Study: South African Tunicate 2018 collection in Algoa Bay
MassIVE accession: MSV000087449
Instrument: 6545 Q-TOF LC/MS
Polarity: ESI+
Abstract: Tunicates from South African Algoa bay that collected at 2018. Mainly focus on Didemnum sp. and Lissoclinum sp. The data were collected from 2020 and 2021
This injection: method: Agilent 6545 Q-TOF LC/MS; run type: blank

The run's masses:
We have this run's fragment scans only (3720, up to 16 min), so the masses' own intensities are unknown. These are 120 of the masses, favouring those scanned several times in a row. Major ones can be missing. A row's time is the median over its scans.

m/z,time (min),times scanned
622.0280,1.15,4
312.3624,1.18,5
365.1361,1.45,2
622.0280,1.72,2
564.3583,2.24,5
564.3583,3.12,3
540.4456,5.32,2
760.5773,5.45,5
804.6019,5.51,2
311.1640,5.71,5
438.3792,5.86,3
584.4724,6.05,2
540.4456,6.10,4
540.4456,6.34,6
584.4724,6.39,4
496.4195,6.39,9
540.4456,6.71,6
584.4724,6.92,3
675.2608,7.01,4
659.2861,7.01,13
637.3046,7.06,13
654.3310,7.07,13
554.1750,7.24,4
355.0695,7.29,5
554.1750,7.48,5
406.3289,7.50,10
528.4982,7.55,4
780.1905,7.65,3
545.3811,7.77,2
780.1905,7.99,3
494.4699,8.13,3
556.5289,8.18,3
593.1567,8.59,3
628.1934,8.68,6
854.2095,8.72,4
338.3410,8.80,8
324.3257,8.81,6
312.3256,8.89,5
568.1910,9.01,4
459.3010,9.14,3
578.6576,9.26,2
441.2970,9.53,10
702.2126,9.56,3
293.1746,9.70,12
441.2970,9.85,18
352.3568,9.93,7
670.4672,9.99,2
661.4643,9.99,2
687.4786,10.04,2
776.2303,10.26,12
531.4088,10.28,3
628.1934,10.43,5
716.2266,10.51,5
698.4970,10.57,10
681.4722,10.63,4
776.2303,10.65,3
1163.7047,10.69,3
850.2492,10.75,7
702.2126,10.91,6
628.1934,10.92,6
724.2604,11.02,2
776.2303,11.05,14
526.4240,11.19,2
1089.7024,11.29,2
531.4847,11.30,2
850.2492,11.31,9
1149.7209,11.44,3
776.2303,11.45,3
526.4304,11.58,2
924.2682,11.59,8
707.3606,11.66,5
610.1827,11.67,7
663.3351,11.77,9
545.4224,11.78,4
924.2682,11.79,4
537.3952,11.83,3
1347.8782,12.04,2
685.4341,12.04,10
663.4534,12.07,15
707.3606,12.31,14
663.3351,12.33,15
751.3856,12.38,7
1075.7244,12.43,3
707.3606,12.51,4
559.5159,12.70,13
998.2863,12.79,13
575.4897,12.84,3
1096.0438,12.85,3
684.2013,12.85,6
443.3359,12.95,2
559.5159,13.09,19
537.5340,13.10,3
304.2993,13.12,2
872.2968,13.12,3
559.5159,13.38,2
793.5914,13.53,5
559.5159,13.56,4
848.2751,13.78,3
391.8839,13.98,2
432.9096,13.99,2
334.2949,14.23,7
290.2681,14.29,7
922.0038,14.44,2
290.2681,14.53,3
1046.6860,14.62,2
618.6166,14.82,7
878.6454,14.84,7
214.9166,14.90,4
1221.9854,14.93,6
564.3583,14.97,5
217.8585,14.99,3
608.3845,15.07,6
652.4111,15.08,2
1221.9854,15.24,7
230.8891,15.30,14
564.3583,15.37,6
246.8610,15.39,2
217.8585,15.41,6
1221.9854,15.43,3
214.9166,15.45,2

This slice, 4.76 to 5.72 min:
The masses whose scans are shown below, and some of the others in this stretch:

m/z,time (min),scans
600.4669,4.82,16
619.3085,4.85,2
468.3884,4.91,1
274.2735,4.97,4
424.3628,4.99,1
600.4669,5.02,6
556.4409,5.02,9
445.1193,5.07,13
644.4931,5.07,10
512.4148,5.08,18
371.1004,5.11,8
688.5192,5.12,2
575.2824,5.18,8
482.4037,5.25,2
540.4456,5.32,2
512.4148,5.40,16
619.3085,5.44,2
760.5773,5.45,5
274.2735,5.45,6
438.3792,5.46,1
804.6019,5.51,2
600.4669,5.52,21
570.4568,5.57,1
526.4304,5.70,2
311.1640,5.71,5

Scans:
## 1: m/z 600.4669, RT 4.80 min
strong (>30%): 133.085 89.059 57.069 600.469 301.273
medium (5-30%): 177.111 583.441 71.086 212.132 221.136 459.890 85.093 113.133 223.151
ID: Tentatively Polidocanol, CCCCCCCCCCCCOCCOCCOCCOCCOCCOCCOCCOCCOCCO or a related isomer (C30H62O10, [M+NH4]+). Class: Organooxygen compounds.
Fragment ions:
600.469 = precursor
583.441 = C30H63O10+
301.273 = C18H37O3+
133.085 = C6H13O3+
113.133 = C8H17+
71.086 = C5H11+
57.069 = C4H9+

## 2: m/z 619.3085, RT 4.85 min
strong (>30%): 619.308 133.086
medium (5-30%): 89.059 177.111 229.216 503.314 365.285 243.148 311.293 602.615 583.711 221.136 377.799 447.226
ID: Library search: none. No formula scored well. By mass alone: 133.086 C6H13O3+, 89.059 C4H9O2+. Possible markers: 133.086 (polyethylene glycol unit), 89.059 (polyethylene glycol unit).

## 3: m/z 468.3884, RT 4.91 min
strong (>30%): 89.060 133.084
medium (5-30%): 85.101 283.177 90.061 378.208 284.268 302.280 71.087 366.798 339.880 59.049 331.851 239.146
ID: Ion formula C24H54NO7+; adduct and structure open. This scan alone may not settle the call.

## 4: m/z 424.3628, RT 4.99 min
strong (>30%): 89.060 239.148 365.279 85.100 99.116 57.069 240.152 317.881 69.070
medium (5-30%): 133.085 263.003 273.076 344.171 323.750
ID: Tentatively Laureth-5, CCCCCCCCCCCCOCCOCCOCCOCCOCCO or a related isomer (C22H46O6, [M+NH4]+).
Fragment ions:
239.148 = C10H23O6+
99.116 = C7H15+
85.100 = C6H13+
69.070 = C5H9+
57.069 = C4H9+

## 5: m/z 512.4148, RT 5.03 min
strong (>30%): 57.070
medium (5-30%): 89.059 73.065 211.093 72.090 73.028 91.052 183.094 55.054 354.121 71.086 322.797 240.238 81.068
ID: [M+NH4]+ of C26H54O8; probably Dodecylheptaglycol, CCCCCCCCCCCCOCCOCCOCCOCCOCCOCCOCCO or a near isomer.
Fragment ions:
89.059 = C4H9O2+
73.065 = C4H9O+
73.028 = C3H5O2+
71.086 = C5H11+
57.070 = C4H9+
55.054 = C4H7+

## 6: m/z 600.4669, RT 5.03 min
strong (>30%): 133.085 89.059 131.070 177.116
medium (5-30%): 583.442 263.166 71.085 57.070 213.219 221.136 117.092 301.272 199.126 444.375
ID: Tentatively Polidocanol, CCCCCCCCCCCCOCCOCCOCCOCCOCCOCCOCCOCCOCCO or a related isomer (C30H62O10, [M+NH4]+).

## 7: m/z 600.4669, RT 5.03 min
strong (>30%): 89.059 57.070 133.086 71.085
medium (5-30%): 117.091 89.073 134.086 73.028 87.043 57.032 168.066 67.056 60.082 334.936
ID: Tentatively Polidocanol, CCCCCCCCCCCCOCCOCCOCCOCCOCCOCCOCCOCCOCCO or a related isomer (C30H62O10, [M+NH4]+). Class: Organooxygen compounds.
Fragment ions:
168.066 = C8H10NO3+
133.086 = C6H13O3+
117.091 = C6H13O2+
89.059 = C4H9O2+
73.028 = C3H5O2+
71.085 = C5H11+
57.070 = C4H9+

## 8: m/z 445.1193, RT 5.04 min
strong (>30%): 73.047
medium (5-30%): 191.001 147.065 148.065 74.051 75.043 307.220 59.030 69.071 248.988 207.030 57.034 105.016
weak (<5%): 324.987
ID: Reads as siloxane background ion.

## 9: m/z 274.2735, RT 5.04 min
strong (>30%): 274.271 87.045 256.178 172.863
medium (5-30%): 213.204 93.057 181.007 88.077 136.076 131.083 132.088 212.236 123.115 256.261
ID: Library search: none. No formula scored well.

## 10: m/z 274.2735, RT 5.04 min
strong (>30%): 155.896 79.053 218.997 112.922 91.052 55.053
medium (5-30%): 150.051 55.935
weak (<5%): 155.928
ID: Ion formula C16H36NO2+; adduct and structure open. This scan alone may not settle the call. Much of the strong signal is not assigned to this ion.

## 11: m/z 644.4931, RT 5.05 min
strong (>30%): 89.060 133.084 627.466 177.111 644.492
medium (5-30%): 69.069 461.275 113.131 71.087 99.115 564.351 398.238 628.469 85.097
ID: [M+NH4]+ of C32H66O11; probably CCCCCCCCCCCCOCCOCCOCCOCCOCCOCCOCCOCCOCCOCCO or a near isomer.

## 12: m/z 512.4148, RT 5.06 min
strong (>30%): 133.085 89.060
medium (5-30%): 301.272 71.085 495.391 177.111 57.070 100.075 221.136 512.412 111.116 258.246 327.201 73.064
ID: Tentatively Dodecylheptaglycol, CCCCCCCCCCCCOCCOCCOCCOCCOCCOCCOCCO or a related isomer (C26H54O8, [M+NH4]+). Class: Organooxygen compounds.
Fragment ions:
512.412 = precursor
495.391 = C26H55O8+
327.201 = C14H31O8+
133.085 = C6H13O3+
111.116 = C8H15+
89.060 = C4H9O2+
73.064 = C4H9O+
71.085 = C5H11+
57.070 = C4H9+

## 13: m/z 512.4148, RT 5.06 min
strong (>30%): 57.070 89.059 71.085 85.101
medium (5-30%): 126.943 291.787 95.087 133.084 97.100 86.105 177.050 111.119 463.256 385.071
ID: C26H58NO8+; most likely C26H54O8 as [M+NH4]+. No structure assigned. This scan alone may not settle the call.
Fragment ions:
97.100 = C7H13+
89.059 = C4H9O2+
85.101 = C6H13+
71.085 = C5H11+
57.070 = C4H9+
Chance of each structure for C26H54O8 [M+NH4]+:
0.31 Dodecylheptaglycol, CCCCCCCCCCCCOCCOCCOCCOCCOCCOCCOCCO
0.07 CCCCCCOCCOCCOCCOCCOCCOCCOCCOCCCCCC
0.62 none of these

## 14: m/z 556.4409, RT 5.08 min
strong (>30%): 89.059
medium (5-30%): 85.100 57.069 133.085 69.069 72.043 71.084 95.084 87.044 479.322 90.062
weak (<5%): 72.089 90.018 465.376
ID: [M+NH4]+ of C28H58O9; probably Octaethylene glycol monododecyl ether, CCCCCCCCCCCCOCCOCCOCCOCCOCCOCCOCCOCCO or a near isomer. Class: Organooxygen compounds.
Fragment ions:
465.376 = C25H53O7+
89.059 = C4H9O2+
87.044 = C4H7O2+
85.100 = C6H13+
69.069 = C5H9+
57.069 = C4H9+

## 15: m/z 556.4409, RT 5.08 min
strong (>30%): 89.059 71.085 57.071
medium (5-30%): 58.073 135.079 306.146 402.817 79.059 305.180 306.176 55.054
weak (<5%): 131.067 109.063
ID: C28H62NO9+; most likely C28H58O9 as [M+NH4]+. No structure assigned. This scan alone may not settle the call.
Fragment ions:
89.059 = C4H9O2+
71.085 = C5H11+
55.054 = C4H7+
Chance of each structure for C28H58O9 [M+NH4]+:
0.45 Octaethylene glycol monododecyl ether, CCCCCCCCCCCCOCCOCCOCCOCCOCCOCCOCCOCCO
0.03 CCCCCCOCCOCCOCCOCCOCCOCCOCCOCCOCCCCCC
0.52 none of these

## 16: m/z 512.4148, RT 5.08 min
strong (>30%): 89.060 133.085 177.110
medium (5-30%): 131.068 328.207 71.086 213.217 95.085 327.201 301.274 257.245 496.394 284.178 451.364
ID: Ion formula C26H58NO8+; adduct and structure open. This scan alone may not settle the call.

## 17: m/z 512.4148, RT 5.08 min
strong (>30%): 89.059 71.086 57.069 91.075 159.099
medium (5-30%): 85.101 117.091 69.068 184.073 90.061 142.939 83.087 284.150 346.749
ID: Tentatively Dodecylheptaglycol, CCCCCCCCCCCCOCCOCCOCCOCCOCCOCCOCCO or a related isomer (C26H54O8, [M+NH4]+).
Fragment ions:
117.091 = C6H13O2+
91.075 = C4H11O2+
89.059 = C4H9O2+
85.101 = C6H13+
71.086 = C5H11+
57.069 = C4H9+

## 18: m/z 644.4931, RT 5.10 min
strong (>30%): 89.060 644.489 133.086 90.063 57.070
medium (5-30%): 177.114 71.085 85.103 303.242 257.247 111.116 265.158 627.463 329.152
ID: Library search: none. No formula scored well. By mass alone: 89.060 C4H9O2+, 71.085 C5H11+, 57.070 C4H9+. Possible markers: 89.060 (polyethylene glycol unit).

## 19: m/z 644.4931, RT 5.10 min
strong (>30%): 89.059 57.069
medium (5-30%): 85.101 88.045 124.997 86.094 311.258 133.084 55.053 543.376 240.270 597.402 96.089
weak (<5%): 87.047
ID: [M+NH4]+ of C32H66O11; probably CCCCCCCCCCCCOCCOCCOCCOCCOCCOCCOCCOCCOCCOCCO or a near isomer.
Fragment ions:
543.376 = C26H55O11+
311.258 = C19H35O3+
89.059 = C4H9O2+
85.101 = C6H13+
57.069 = C4H9+

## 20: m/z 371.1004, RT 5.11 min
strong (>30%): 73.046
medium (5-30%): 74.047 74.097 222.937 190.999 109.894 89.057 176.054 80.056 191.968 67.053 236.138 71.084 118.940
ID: Ion formula probably C27H16P+. May be an in-source fragment. Much of the strong signal is not assigned to this ion.

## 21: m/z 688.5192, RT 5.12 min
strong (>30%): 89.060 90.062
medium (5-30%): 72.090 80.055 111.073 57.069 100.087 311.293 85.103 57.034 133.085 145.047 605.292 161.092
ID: C34H74NO12+; most likely C34H70O12 as [M+NH4]+. No structure assigned.

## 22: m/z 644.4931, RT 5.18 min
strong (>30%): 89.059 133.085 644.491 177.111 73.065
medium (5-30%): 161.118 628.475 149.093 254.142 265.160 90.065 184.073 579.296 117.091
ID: [M+NH4]+ of C32H66O11; probably CCCCCCCCCCCCOCCOCCOCCOCCOCCOCCOCCOCCOCCOCCO or a near isomer.
Fragment ions:
644.491 = precursor
161.118 = C8H17O3+
133.085 = C6H13O3+
117.091 = C6H13O2+
89.059 = C4H9O2+
73.065 = C4H9O+

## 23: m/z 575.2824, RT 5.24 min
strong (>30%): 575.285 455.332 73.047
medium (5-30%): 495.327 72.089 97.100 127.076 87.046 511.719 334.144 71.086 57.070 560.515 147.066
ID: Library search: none. No formula scored well. Precursor loses SO3 to 495.327. By mass alone: 127.076 C7H11O2+, 97.100 C7H13+, 57.070 C4H9+.

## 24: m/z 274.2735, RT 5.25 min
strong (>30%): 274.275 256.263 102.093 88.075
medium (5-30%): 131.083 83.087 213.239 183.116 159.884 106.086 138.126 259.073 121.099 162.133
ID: Ion formula C16H36NO2+; adduct and structure open.

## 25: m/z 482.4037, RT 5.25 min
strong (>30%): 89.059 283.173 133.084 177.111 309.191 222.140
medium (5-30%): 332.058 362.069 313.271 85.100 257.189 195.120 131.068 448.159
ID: Ion formula C25H56NO7+; adduct and structure open. This scan alone may not settle the call.

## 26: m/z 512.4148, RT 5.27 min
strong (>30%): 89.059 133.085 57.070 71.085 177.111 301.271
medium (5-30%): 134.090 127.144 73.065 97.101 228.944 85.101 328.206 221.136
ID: C26H58NO8+; most likely C26H54O8 as [M+NH4]+. No structure assigned. This scan alone may not settle the call.
Fragment ions:
97.101 = C7H13+
89.059 = C4H9O2+
85.101 = C6H13+
73.065 = C4H9O+
71.085 = C5H11+
57.070 = C4H9+
Chance of each structure for C26H54O8 [M+NH4]+:
0.34 Dodecylheptaglycol, CCCCCCCCCCCCOCCOCCOCCOCCOCCOCCOCCO
0.66 none of these

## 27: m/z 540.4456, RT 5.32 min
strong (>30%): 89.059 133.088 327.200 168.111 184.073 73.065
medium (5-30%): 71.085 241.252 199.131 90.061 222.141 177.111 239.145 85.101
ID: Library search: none. No formula scored well. By mass alone: 89.059 C4H9O2+, 85.101 C6H13+. Possible markers: 89.059 (polyethylene glycol unit).

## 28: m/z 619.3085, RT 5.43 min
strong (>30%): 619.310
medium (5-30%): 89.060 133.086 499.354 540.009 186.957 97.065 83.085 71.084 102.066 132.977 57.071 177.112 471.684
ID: Ion formula probably C31H48NaO11+.

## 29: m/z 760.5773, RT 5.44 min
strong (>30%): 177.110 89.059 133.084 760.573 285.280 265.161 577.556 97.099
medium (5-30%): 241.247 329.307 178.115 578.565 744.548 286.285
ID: Ion formula C38H82NO13+; adduct and structure open. This scan alone may not settle the call.

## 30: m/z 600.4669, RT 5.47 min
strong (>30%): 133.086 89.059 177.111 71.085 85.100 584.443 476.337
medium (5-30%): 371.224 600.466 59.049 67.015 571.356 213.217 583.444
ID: Tentatively Polidocanol, CCCCCCCCCCCCOCCOCCOCCOCCOCCOCCOCCOCCOCCO or a related isomer (C30H62O10, [M+NH4]+). Class: Organooxygen compounds.
Fragment ions:
600.466 = precursor
583.444 = C30H63O10+
177.111 = C8H17O4+
133.086 = C6H13O3+
89.059 = C4H9O2+
71.085 = C5H11+
59.049 = C3H7O+

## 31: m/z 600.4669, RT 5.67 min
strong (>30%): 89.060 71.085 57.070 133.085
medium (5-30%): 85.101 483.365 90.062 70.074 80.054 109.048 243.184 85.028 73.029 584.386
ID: [M+NH4]+ of C30H62O10; probably Polidocanol, CCCCCCCCCCCCOCCOCCOCCOCCOCCOCCOCCOCCOCCO or a near isomer. Class: Organooxygen compounds.
Fragment ions:
483.365 = C28H51O6+
89.060 = C4H9O2+
85.101 = C6H13+
85.028 = C4H5O2+
73.029 = C3H5O2+
71.085 = C5H11+
57.070 = C4H9+

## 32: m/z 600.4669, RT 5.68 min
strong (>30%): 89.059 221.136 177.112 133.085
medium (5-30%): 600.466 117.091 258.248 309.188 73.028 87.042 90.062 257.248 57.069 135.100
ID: Tentatively Polidocanol, CCCCCCCCCCCCOCCOCCOCCOCCOCCOCCOCCOCCOCCO or a related isomer (C30H62O10, [M+NH4]+).

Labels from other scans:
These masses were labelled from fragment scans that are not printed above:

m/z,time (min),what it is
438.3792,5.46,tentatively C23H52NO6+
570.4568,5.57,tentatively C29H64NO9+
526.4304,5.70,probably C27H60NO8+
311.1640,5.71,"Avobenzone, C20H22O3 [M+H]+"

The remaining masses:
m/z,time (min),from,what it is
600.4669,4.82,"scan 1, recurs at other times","tentatively Polidocanol or an isomer, C30H62O10 [M+NH4]+, usually a lab contaminant (perhaps background, or a peak's tail)"
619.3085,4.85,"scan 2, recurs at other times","unknown (perhaps background, or a peak's tail)"
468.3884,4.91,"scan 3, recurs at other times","probably C24H54NO7+ (perhaps background, or a peak's tail)"
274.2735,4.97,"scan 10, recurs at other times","probably C16H36NO2+ (the spectrum may be mixed) (perhaps background, or a peak's tail)"
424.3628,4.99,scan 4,"tentatively Laureth-5 or an isomer, C22H46O6 [M+NH4]+, usually a lab contaminant"
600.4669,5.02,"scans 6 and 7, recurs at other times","tentatively Polidocanol or an isomer, C30H62O10 [M+NH4]+, usually a lab contaminant (perhaps background, or a peak's tail)"
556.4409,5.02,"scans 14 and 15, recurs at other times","likely Octaethylene glycol monododecyl ether or an isomer, C28H58O9 [M+NH4]+, usually a lab contaminant (perhaps background, or a peak's tail)"
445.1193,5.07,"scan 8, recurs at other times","probably a siloxane background ion (perhaps background, or a peak's tail)"
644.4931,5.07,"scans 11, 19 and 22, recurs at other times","likely CCCCCCCCCCCCOCCOCCOCCOCCOCCOCCOCCOCCOCCOCCO or an isomer, C32H66O11 [M+NH4]+, usually a lab contaminant (perhaps background, or a peak's tail)"
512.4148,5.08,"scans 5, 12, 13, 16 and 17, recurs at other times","likely Dodecylheptaglycol or an isomer, C26H54O8 [M+NH4]+, usually a lab contaminant (perhaps background, or a peak's tail)"
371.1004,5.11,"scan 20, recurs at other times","tentatively C27H16P+ (the spectrum may be mixed) (perhaps background, or a peak's tail)"
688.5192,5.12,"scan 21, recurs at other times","probably C34H70O12 [M+NH4]+ (perhaps background, or a peak's tail)"
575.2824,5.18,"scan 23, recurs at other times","unknown (perhaps background, or a peak's tail)"
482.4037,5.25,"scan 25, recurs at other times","probably C25H56NO7+ (perhaps background, or a peak's tail)"
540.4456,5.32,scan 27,unknown
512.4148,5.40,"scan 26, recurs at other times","probably C26H54O8 [M+NH4]+ (perhaps background, or a peak's tail)"
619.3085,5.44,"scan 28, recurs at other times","tentatively C31H48NaO11+ (perhaps background, or a peak's tail)"
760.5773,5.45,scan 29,probably C38H82NO13+
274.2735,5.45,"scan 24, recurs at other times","probably C16H36NO2+ (perhaps background, or a peak's tail)"
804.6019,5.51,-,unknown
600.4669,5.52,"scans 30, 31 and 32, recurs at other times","likely Polidocanol or an isomer, C30H62O10 [M+NH4]+, usually a lab contaminant (perhaps background, or a peak's tail)"